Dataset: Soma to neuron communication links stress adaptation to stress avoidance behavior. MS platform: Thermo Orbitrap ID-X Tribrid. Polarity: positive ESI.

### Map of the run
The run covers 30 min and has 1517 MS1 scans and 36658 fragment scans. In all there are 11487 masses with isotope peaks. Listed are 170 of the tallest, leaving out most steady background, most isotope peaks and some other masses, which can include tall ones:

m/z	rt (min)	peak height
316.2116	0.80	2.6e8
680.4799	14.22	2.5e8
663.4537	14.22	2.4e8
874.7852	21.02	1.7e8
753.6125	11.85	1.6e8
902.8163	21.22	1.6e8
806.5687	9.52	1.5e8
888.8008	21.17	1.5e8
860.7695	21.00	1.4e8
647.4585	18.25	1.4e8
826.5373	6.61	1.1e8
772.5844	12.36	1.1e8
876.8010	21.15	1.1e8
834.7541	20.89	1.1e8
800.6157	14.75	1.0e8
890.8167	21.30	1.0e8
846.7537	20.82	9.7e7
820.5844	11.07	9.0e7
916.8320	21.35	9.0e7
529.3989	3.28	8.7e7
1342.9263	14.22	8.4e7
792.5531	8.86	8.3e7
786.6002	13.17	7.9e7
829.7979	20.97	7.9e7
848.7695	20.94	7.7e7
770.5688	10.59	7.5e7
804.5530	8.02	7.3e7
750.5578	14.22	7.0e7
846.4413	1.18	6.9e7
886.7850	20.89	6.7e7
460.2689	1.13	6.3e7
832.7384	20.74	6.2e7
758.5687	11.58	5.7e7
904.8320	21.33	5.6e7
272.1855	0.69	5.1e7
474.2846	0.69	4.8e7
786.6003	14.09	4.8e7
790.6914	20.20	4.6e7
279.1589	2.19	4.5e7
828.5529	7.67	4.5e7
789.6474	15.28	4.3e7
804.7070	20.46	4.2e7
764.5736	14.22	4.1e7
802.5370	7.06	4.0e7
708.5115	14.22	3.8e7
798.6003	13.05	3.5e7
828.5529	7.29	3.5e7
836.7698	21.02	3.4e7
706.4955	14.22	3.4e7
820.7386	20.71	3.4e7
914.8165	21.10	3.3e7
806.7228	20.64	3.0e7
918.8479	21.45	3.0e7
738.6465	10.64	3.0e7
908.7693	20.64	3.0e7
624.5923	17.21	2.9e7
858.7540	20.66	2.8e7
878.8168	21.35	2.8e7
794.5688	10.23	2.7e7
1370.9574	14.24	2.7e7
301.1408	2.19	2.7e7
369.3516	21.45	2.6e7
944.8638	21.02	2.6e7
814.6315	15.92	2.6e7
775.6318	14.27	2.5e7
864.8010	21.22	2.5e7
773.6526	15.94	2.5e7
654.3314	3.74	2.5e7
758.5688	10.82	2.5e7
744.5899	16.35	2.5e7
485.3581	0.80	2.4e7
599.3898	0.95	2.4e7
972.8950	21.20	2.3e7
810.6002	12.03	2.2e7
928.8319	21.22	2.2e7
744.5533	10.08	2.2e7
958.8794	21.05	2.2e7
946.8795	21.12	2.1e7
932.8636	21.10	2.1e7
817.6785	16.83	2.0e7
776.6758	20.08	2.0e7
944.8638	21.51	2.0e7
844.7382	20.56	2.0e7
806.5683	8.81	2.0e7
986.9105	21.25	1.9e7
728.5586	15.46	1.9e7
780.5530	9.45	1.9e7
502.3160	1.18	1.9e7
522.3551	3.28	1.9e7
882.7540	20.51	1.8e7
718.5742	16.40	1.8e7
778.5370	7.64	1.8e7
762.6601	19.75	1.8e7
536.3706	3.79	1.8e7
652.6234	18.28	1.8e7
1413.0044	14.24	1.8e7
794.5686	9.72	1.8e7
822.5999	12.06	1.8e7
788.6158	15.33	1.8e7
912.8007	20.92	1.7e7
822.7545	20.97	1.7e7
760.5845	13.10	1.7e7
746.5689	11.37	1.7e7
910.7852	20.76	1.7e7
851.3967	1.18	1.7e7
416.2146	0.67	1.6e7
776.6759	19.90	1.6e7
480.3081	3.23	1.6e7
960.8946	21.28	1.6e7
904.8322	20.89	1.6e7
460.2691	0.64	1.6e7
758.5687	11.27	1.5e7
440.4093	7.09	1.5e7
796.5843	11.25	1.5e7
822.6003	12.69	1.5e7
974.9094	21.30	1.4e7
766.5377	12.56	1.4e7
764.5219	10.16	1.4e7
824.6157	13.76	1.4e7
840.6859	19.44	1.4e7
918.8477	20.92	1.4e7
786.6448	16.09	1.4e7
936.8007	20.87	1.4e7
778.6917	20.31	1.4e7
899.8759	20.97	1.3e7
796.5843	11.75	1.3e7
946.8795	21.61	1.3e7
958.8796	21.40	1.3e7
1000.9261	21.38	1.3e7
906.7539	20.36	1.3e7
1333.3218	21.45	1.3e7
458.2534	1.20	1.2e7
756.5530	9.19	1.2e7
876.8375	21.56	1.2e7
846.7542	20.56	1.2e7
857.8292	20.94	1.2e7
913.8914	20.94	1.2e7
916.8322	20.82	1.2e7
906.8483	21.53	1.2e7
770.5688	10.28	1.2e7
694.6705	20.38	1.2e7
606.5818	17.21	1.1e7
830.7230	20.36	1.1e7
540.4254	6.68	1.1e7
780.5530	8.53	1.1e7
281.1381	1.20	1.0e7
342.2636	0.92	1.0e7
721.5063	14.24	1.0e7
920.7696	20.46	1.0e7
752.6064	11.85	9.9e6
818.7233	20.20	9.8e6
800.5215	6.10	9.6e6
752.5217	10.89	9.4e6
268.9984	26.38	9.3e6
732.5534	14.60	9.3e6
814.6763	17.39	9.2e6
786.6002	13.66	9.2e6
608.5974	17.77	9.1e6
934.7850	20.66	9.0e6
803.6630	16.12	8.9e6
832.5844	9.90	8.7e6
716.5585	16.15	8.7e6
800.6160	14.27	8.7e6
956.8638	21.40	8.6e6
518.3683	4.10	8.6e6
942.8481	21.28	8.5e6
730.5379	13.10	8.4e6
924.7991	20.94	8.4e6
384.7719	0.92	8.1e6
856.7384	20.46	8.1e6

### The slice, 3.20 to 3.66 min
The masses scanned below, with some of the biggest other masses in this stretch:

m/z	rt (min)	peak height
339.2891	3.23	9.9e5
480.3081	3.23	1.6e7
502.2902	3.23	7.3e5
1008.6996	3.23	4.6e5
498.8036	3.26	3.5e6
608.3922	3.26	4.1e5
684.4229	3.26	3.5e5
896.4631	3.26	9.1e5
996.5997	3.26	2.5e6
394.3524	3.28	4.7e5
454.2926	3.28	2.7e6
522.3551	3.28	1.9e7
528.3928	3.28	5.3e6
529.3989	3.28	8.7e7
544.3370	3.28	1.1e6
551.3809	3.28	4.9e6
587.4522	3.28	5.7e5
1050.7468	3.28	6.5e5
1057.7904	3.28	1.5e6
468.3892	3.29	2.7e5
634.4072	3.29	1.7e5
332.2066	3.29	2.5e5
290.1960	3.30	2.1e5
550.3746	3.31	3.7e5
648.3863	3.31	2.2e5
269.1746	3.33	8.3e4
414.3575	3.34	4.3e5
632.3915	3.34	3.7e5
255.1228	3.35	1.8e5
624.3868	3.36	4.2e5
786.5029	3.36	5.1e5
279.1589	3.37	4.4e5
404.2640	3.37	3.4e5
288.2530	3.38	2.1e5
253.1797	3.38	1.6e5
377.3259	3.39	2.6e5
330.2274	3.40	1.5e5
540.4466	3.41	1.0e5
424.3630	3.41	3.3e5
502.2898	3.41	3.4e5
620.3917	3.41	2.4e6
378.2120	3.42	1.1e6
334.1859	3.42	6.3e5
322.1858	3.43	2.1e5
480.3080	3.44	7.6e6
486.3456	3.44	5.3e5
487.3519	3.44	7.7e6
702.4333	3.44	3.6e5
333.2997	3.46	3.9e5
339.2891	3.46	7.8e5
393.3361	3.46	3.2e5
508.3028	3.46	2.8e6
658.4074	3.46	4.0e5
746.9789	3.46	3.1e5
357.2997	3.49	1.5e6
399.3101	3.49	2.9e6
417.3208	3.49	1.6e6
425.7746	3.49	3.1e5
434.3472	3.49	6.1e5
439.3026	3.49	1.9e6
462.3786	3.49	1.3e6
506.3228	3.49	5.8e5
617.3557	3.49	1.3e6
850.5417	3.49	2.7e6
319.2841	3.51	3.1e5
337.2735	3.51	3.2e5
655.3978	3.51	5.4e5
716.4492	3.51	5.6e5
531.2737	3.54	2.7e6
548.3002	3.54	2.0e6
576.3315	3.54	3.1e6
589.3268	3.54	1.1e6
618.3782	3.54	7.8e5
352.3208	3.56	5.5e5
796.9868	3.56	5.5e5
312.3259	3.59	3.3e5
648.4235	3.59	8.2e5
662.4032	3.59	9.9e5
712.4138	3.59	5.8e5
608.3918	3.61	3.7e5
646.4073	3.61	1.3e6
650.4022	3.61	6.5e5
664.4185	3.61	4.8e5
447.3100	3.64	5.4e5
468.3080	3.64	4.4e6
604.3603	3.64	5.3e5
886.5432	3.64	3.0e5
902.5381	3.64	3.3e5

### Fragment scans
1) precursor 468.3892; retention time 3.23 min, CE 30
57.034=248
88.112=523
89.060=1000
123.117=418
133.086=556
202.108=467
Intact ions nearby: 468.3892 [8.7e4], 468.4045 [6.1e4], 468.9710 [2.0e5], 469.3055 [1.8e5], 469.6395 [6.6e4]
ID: The ion is C24H54NO7+. A better scan would help confirm this. The spectrum may be mixed.

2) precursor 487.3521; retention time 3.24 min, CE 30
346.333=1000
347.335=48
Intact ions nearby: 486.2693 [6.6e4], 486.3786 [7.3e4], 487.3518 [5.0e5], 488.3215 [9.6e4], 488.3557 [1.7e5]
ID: Ranked ion formulas (unconfirmed): C29H47N2O4+ 0.15. Losses from the precursor: C2H8NO4P to 346.333.

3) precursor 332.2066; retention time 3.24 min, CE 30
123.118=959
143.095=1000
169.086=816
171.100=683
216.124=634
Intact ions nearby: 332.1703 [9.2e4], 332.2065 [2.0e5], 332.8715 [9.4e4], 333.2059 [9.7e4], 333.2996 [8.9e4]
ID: Best ion formula, uncertain: C16H30NO6+. A better scan would help confirm this. The spectrum may be mixed.

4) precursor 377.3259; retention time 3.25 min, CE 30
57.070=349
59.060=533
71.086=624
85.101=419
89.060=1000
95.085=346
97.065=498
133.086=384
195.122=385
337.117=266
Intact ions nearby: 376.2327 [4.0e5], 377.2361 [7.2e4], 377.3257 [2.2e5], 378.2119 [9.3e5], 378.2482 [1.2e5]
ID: Fragments: 97.065 C6H9O+, 85.101 C6H13+, 71.086 C5H11+. Tentatively 2-[2-[2-(2-tridecoxyethoxy)ethoxy]ethoxy]ethanol, CCCCCCCCCCCCCOCCOCCOCCOCCO or a related isomer (C21H44O5, [M+H]+). Likely class: Organooxygen compounds.

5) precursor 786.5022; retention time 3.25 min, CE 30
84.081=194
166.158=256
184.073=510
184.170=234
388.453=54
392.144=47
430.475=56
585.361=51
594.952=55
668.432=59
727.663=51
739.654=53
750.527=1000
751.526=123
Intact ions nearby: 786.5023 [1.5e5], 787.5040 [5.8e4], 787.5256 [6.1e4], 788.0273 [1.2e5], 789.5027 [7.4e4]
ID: Fragments with one fitting formula: 166.158 C11H20N+, 84.081 C5H10N+. Possible markers: 84.081 (lysine or pipecolate immonium).

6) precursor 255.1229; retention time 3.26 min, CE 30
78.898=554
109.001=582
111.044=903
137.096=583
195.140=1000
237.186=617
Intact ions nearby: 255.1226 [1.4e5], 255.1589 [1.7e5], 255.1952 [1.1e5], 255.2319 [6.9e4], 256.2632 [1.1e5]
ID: Best ion formula, uncertain: C13H19O5+. A better scan would help confirm this. The spectrum may be mixed.

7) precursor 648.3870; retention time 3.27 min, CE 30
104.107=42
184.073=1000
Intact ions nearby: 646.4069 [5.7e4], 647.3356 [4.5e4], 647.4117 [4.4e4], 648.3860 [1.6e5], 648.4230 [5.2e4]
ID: Peaks explained: 184.073 C5H15NO4P+, 104.107 C5H14NO+. Tentatively the lipid PC 24:3;O2 (C32H58NO10P, [M+H]+).

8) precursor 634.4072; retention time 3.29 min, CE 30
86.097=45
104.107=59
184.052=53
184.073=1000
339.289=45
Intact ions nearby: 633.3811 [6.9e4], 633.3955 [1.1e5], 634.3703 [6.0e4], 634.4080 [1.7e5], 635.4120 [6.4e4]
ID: Peaks explained: 339.289 C21H39O3+, 184.073 C5H15NO4P+, 104.107 C5H14NO+, 86.097 C5H12N+. Tentatively the lipid PC 24:2;O (C32H60NO9P, [M+H]+).

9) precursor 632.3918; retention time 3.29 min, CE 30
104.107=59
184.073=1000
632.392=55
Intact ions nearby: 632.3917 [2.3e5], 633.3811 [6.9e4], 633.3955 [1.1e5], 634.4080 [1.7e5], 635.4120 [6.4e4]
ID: Assigned product ions: 184.073 C5H15NO4P+, 104.107 C5H14NO+. Likely the lipid PS 26:1 (C32H60NO10P, [M+H-H2O]+).

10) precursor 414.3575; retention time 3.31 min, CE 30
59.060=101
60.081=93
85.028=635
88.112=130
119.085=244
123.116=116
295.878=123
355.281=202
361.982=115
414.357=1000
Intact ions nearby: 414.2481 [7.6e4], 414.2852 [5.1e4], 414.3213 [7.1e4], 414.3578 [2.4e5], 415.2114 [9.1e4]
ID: Assigned ions: 123.116 C9H15+, 119.085 C9H11+, 88.112 C5H14N+, 85.028 C4H5O2+. The ion is C24H48NO4+. Likely class: Fatty Acyls.

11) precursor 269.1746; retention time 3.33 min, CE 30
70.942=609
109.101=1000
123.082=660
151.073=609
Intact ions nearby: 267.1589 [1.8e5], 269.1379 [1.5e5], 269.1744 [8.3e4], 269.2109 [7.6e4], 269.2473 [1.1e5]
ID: Best ion formula, uncertain: C15H25O4+. The spectrum may be mixed.

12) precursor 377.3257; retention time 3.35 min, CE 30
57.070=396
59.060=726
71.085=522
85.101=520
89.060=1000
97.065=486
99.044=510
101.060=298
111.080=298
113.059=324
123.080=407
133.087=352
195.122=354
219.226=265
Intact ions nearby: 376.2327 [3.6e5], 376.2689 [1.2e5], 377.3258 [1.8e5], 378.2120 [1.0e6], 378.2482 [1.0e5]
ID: Assigned ions: 99.044 C5H7O2+, 85.101 C6H13+, 71.085 C5H11+. Ion C21H45O5+, likely [M+H]+ of C21H44O5; structure open. Likely class: Organooxygen compounds.
Ranked candidates for C21H44O5 [M+H]+:
  2-[2-[2-(2-tridecoxyethoxy)ethoxy]ethoxy]ethanol, CCCCCCCCCCCCCOCCOCCOCCOCCO (0.48)
  something else (0.52)

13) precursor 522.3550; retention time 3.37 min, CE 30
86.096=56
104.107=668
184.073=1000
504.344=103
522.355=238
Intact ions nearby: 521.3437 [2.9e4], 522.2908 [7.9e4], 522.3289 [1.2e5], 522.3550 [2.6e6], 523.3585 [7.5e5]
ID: Fragments are those of a lysophosphatidylcholine. Mass fits LPC 18:1, C26H52NO7P, as [M+H]+. Double-bond position and branching are not determined.

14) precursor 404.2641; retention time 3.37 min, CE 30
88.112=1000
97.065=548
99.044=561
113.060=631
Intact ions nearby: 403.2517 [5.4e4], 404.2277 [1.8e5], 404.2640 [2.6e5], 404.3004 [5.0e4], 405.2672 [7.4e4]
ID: Assigned product ions: 113.060 C6H9O2+, 99.044 C5H7O2+, 88.112 C5H14N+. The ion is C20H38NO7+.

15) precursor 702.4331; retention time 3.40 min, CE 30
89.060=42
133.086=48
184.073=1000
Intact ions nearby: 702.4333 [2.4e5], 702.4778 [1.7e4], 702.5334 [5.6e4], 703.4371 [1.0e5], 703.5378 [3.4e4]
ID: Tentatively the lipid PS 30:3 (C36H64NO10P, [M+H]+).

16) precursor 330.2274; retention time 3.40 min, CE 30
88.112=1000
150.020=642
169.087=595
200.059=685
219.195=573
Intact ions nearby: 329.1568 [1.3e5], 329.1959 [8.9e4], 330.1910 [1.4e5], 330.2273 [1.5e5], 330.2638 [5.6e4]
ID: Fragments: 219.195 C12H27O3+, 88.112 C5H14N+. Best ion formula, uncertain: C17H32NO5+. The spectrum may be mixed.

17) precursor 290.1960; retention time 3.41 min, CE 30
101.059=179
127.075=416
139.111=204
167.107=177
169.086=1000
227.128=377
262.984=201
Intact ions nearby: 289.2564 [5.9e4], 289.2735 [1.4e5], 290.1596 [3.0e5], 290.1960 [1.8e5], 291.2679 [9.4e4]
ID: Peaks explained: 227.128 C12H19O4+, 127.075 C7H11O2+. Best ion formula, uncertain: C14H28NO5+. Much of the strong signal is not assigned to this ion. The spectrum may be mixed.

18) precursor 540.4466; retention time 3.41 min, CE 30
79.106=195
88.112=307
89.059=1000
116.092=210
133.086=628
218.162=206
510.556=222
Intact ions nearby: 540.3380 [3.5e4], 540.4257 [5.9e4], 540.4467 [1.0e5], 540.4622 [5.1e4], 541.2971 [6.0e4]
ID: Best ion formula, uncertain: C28H62NO8+. The spectrum may be mixed.

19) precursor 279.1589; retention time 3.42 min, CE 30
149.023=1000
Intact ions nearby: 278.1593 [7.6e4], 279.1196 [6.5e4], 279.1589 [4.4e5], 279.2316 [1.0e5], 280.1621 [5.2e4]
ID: Ion C16H23O4+, likely [M+H]+ of C16H22O4; structure open.
Ranked candidates for C16H22O4 [M+H]+:
  Dibutyl phthalate, CCCCOC(=O)c1ccccc1C(=O)OCCCC (0.32)
  Diisobutyl phthalate, CC(C)COC(=O)c1ccccc1C(=O)OCC(C)C (0.05)
  something else (0.63)

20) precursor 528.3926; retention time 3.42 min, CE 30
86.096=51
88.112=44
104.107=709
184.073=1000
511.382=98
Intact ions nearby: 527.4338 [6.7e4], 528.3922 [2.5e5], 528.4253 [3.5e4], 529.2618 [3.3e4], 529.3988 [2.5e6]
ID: Fragments with one fitting formula: 104.107 C5H14NO+, 86.096 C5H12N+. Possible markers: 104.107 (choline).

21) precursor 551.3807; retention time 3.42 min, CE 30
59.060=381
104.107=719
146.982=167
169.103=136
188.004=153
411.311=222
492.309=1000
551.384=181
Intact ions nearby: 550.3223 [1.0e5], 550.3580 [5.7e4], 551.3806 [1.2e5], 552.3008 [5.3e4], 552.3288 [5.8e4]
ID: Fragments with one fitting formula: 104.107 C5H14NO+, 59.060 C2H7N2+. Possible markers: 104.107 (choline).

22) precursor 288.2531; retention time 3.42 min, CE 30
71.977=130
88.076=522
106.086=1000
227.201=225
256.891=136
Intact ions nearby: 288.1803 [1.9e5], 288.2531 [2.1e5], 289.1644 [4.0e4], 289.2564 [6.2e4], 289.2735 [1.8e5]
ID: Lauryl diethanolamide, CCCCCCCCCCCC(=O)N(CCO)CCO or a close isomer (C16H33NO3, [M+H]+).
Ranked candidates for C16H33NO3 [M+H]+:
  Lauryl diethanolamide, CCCCCCCCCCCC(=O)N(CCO)CCO (0.16)
  something else (0.84)

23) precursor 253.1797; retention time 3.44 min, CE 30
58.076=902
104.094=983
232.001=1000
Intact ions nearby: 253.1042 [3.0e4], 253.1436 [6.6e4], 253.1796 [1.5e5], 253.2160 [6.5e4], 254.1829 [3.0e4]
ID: The ion is C15H25O3+. A better scan would help confirm this. Much of the strong signal is not assigned to this ion. The spectrum may be mixed.

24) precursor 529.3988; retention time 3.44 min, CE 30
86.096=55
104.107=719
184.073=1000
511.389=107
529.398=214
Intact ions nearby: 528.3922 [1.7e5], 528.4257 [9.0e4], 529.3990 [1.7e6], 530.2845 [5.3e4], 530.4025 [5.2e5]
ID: Ranked ion formulas (unconfirmed): C32H53N2O4+ 0.80. If right, neutral C32H52N2O4, [M+H]+. If C32H53N2O4+: assigned product ions: 511.389 C32H51N2O3+, 104.107 C5H14NO+.

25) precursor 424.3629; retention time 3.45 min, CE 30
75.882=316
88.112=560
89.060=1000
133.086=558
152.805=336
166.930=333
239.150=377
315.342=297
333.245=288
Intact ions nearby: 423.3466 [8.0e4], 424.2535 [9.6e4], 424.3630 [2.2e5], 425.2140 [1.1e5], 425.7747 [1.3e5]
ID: Best ion formula, uncertain: C22H50NO6+. The spectrum may be mixed.

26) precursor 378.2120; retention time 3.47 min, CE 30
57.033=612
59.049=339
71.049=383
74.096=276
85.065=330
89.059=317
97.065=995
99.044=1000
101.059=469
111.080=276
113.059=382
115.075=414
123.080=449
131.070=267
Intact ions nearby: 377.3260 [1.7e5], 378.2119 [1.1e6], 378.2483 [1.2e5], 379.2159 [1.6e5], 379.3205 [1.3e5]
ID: Best ion formula, uncertain: C17H32NO8+.

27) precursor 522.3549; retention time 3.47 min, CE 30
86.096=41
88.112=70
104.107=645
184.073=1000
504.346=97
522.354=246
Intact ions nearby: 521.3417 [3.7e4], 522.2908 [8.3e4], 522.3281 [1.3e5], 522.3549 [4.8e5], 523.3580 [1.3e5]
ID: Assigned product ions: 184.073 C5H15NO4P+, 104.107 C5H14NO+. Level 3: LPC 18:1 | C26H52NO7P | [M+H]+. Double-bond position and branching are not determined.

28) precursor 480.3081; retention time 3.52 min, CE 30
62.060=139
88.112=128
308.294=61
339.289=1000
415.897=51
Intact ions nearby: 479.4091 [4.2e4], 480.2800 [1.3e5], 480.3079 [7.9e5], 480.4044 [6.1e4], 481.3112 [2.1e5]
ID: Fragments: 339.289 C21H39O3+, 308.294 C20H38NO+, 88.112 C5H14N+, 62.060 C2H8NO+. [M+H]+ of LPE 18:1, C23H46NO7P (rule-based lipid annotation). The chain is known only by its carbons and double bonds.

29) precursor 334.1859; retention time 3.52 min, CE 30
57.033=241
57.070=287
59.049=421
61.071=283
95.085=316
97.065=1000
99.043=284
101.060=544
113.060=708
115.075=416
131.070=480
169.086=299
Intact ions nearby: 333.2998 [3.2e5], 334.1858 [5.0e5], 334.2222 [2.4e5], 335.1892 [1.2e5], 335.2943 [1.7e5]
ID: Fragments: 113.060 C6H9O2+, 97.065 C6H9O+. The ion is C15H28NO7+.

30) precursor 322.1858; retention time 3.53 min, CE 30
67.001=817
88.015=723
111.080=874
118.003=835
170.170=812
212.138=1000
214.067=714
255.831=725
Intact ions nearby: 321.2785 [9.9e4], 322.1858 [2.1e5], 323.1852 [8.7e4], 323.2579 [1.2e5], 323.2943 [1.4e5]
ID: The ion is C14H28NO7+. A better scan would help confirm this. Much of the strong signal is not assigned to this ion.

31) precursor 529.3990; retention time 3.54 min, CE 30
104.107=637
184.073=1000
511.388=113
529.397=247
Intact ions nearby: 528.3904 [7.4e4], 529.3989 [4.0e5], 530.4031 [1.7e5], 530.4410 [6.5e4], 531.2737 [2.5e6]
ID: Assigned product ions: 511.388 C32H51N2O3+, 104.107 C5H14NO+. Precursor ion composition C32H53N2O4+; no structure assigned.

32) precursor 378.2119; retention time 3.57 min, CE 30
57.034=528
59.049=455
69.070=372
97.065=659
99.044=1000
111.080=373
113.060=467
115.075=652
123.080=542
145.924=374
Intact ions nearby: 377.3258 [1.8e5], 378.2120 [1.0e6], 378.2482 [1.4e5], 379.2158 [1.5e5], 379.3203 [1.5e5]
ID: Fragments: 99.044 C5H7O2+, 97.065 C6H9O+. Ion C17H32NO8+, likely [M+NH4]+ of C17H28O8; structure open.
Ranked candidates for C17H28O8 [M+NH4]+:
  C(OCC(COCC1CO1)(COCC1CO1)COCC1CO1)C1CO1 (0.28)
  CCC(=O)OCC(COC(=O)CC)(COC(=O)CC)COC(=O)CC (0.05)
  something else (0.67)

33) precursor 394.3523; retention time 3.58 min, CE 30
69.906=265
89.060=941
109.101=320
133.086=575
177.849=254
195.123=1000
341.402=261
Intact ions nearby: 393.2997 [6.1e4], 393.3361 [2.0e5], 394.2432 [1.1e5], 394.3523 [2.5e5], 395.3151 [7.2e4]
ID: Fragment formulas: 195.123 C8H19O5+, 109.101 C8H13+. Ion C21H48NO5+, likely [M+NH4]+ of C21H44O5; structure open. Likely class: Organooxygen compounds.
Ranked candidates for C21H44O5 [M+NH4]+:
  2-[2-[2-(2-tridecoxyethoxy)ethoxy]ethoxy]ethanol, CCCCCCCCCCCCCOCCOCCOCCOCCO (0.16)
  CCCCCCCCCCCC(C)OCCOCCOCCOCCO (in silico) (0.03)
  something else (0.81)

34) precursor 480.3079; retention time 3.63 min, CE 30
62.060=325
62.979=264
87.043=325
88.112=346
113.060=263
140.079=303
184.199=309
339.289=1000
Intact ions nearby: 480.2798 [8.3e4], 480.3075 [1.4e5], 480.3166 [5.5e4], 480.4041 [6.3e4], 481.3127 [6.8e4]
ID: Assigned product ions: 339.289 C21H39O3+, 113.060 C6H9O2+, 88.112 C5H14N+, 87.043 C4H7O2+, 62.060 C2H8NO+. Tentatively the lipid LPE 18:1 (C23H46NO7P, [M+H]+). The spectrum may be mixed.

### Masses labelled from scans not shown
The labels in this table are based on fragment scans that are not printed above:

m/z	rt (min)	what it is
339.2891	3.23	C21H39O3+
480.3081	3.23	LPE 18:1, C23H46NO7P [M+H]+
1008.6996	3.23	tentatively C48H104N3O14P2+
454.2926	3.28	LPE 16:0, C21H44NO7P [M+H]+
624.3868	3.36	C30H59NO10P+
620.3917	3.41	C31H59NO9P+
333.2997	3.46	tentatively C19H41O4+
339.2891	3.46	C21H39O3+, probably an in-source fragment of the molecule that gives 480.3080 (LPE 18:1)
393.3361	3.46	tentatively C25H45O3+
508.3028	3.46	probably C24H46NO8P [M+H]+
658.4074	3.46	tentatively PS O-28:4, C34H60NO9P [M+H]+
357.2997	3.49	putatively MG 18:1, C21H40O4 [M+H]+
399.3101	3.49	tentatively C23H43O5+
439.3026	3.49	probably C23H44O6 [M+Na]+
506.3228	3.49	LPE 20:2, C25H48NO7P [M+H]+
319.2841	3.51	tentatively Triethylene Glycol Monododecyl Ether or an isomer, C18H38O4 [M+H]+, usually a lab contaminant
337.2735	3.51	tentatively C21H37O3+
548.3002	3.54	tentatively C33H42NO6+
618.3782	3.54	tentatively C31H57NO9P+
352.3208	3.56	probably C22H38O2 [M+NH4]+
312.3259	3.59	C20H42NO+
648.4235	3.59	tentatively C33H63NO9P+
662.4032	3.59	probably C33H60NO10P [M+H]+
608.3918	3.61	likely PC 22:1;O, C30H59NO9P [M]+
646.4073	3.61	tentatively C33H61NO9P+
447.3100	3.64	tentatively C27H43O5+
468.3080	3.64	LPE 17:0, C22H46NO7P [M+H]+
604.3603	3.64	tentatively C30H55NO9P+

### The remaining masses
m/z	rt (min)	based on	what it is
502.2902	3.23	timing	probably [M+Na]+ of the molecule that gives 480.3081 (LPE 18:1)
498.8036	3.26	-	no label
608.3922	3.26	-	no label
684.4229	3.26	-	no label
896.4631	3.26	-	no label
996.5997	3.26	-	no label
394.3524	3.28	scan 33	probably C21H44O5 [M+NH4]+
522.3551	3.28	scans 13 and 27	LPC 18:1, C26H52NO7P [M+H]+
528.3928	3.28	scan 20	no label
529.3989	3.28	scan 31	C32H53N2O4+, which with 551.3809 and 1057.7904 fits [M+H]+ of C32H52N2O4
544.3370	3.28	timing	probably [M+Na]+ of the molecule that gives 522.3551 (LPC 18:1)
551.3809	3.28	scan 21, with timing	probably [M+Na]+ of the molecule that gives 529.3989 (C32H52N2O4)
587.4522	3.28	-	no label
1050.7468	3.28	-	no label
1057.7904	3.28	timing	probably [2M+H]+ of the molecule that gives 529.3989 (C32H52N2O4)
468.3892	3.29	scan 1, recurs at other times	probably C24H54NO7+ (the spectrum may be mixed) (perhaps background, or a peak's tail)
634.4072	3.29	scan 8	tentatively PC 24:2;O, C32H60NO9P [M+H]+
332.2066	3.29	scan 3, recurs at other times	tentatively C16H30NO6+ (the spectrum may be mixed) (perhaps background, or a peak's tail)
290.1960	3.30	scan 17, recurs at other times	tentatively C14H28NO5+ (the spectrum may be mixed) (perhaps background, or a peak's tail)
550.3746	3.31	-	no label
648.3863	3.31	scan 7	tentatively PC 24:3;O2, C32H58NO10P [M+H]+
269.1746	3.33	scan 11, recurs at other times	tentatively C15H25O4+ (the spectrum may be mixed) (perhaps background, or a peak's tail)
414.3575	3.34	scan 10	C24H48NO4+
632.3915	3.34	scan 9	likely PS 26:1, C32H60NO10P [M+H-H2O]+
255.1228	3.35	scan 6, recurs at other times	tentatively C13H19O5+ (the spectrum may be mixed) (perhaps background, or a peak's tail)
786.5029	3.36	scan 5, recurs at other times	no label (perhaps background, or a peak's tail)
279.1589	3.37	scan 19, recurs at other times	probably C16H22O4 [M+H]+ (perhaps background, or a peak's tail)
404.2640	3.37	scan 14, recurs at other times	C20H38NO7+ (perhaps background, or a peak's tail)
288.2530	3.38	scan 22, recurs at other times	Lauryl diethanolamide or an isomer, C16H33NO3 [M+H]+, usually a lab contaminant (perhaps background, or a peak's tail)
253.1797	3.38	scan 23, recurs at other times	probably C15H25O3+ (the spectrum may be mixed) (perhaps background, or a peak's tail)
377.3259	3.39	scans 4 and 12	tentatively 2-[2-[2-(2-tridecoxyethoxy)ethoxy]ethoxy]ethanol or an isomer, C21H44O5 [M+H]+, usually a lab contaminant
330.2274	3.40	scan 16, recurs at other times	tentatively C17H32NO5+ (the spectrum may be mixed) (perhaps background, or a peak's tail)
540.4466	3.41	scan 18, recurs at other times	tentatively C28H62NO8+ (the spectrum may be mixed) (perhaps background, or a peak's tail)
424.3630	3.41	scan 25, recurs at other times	tentatively C22H50NO6+ (the spectrum may be mixed) (perhaps background, or a peak's tail)
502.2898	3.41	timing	probably [M+Na]+ of the molecule that gives 480.3080 (LPE 18:1)
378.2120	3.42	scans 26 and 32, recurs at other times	probably C17H28O8 [M+NH4]+ (perhaps background, or a peak's tail)
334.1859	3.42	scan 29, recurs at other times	C15H28NO7+ (perhaps background, or a peak's tail)
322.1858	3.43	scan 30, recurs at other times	probably C14H28NO7+ (the spectrum may be mixed) (perhaps background, or a peak's tail)
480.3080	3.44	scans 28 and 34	LPE 18:1, C23H46NO7P [M+H]+
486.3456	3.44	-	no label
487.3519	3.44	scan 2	no label
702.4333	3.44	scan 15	tentatively PS 30:3, C36H64NO10P [M+H]+
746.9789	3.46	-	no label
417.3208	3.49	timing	probably [M+H]+ of the molecule that gives 439.3026 (C23H44O6)
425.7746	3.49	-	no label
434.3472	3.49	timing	probably [M+NH4]+ of the molecule that gives 439.3026 (C23H44O6)
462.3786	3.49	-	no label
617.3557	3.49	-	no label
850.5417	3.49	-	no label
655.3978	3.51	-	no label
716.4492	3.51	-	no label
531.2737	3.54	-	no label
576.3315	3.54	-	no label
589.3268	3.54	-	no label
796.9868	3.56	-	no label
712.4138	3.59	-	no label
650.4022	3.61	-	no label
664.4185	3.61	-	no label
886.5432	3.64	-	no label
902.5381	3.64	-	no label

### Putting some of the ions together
- At 3.23 min, 2 masses probably come from one molecule, LPE 18:1 (C23H46NO7P): 480.3081 [M+H]+ and 502.2902 [M+Na]+.
- At 3.28 min, 2 masses probably come from one molecule, LPC 18:1 (C26H52NO7P): 522.3551 [M+H]+ and 544.3370 [M+Na]+.
- At 3.28 min, 3 masses probably come from one molecule, C32H52N2O4: 529.3989 [M+H]+, 551.3809 [M+Na]+ and 1057.7904 [2M+H]+.
- At 3.44 min, 3 masses probably come from one molecule, LPE 18:1 (C23H46NO7P): 480.3080 [M+H]+, 502.2898 [M+Na]+ and 339.2891 fragment.
- At 3.49 min, 3 masses probably come from one molecule, C23H44O6: 439.3026 [M+Na]+, 417.3208 [M+H]+ and 434.3472 [M+NH4]+.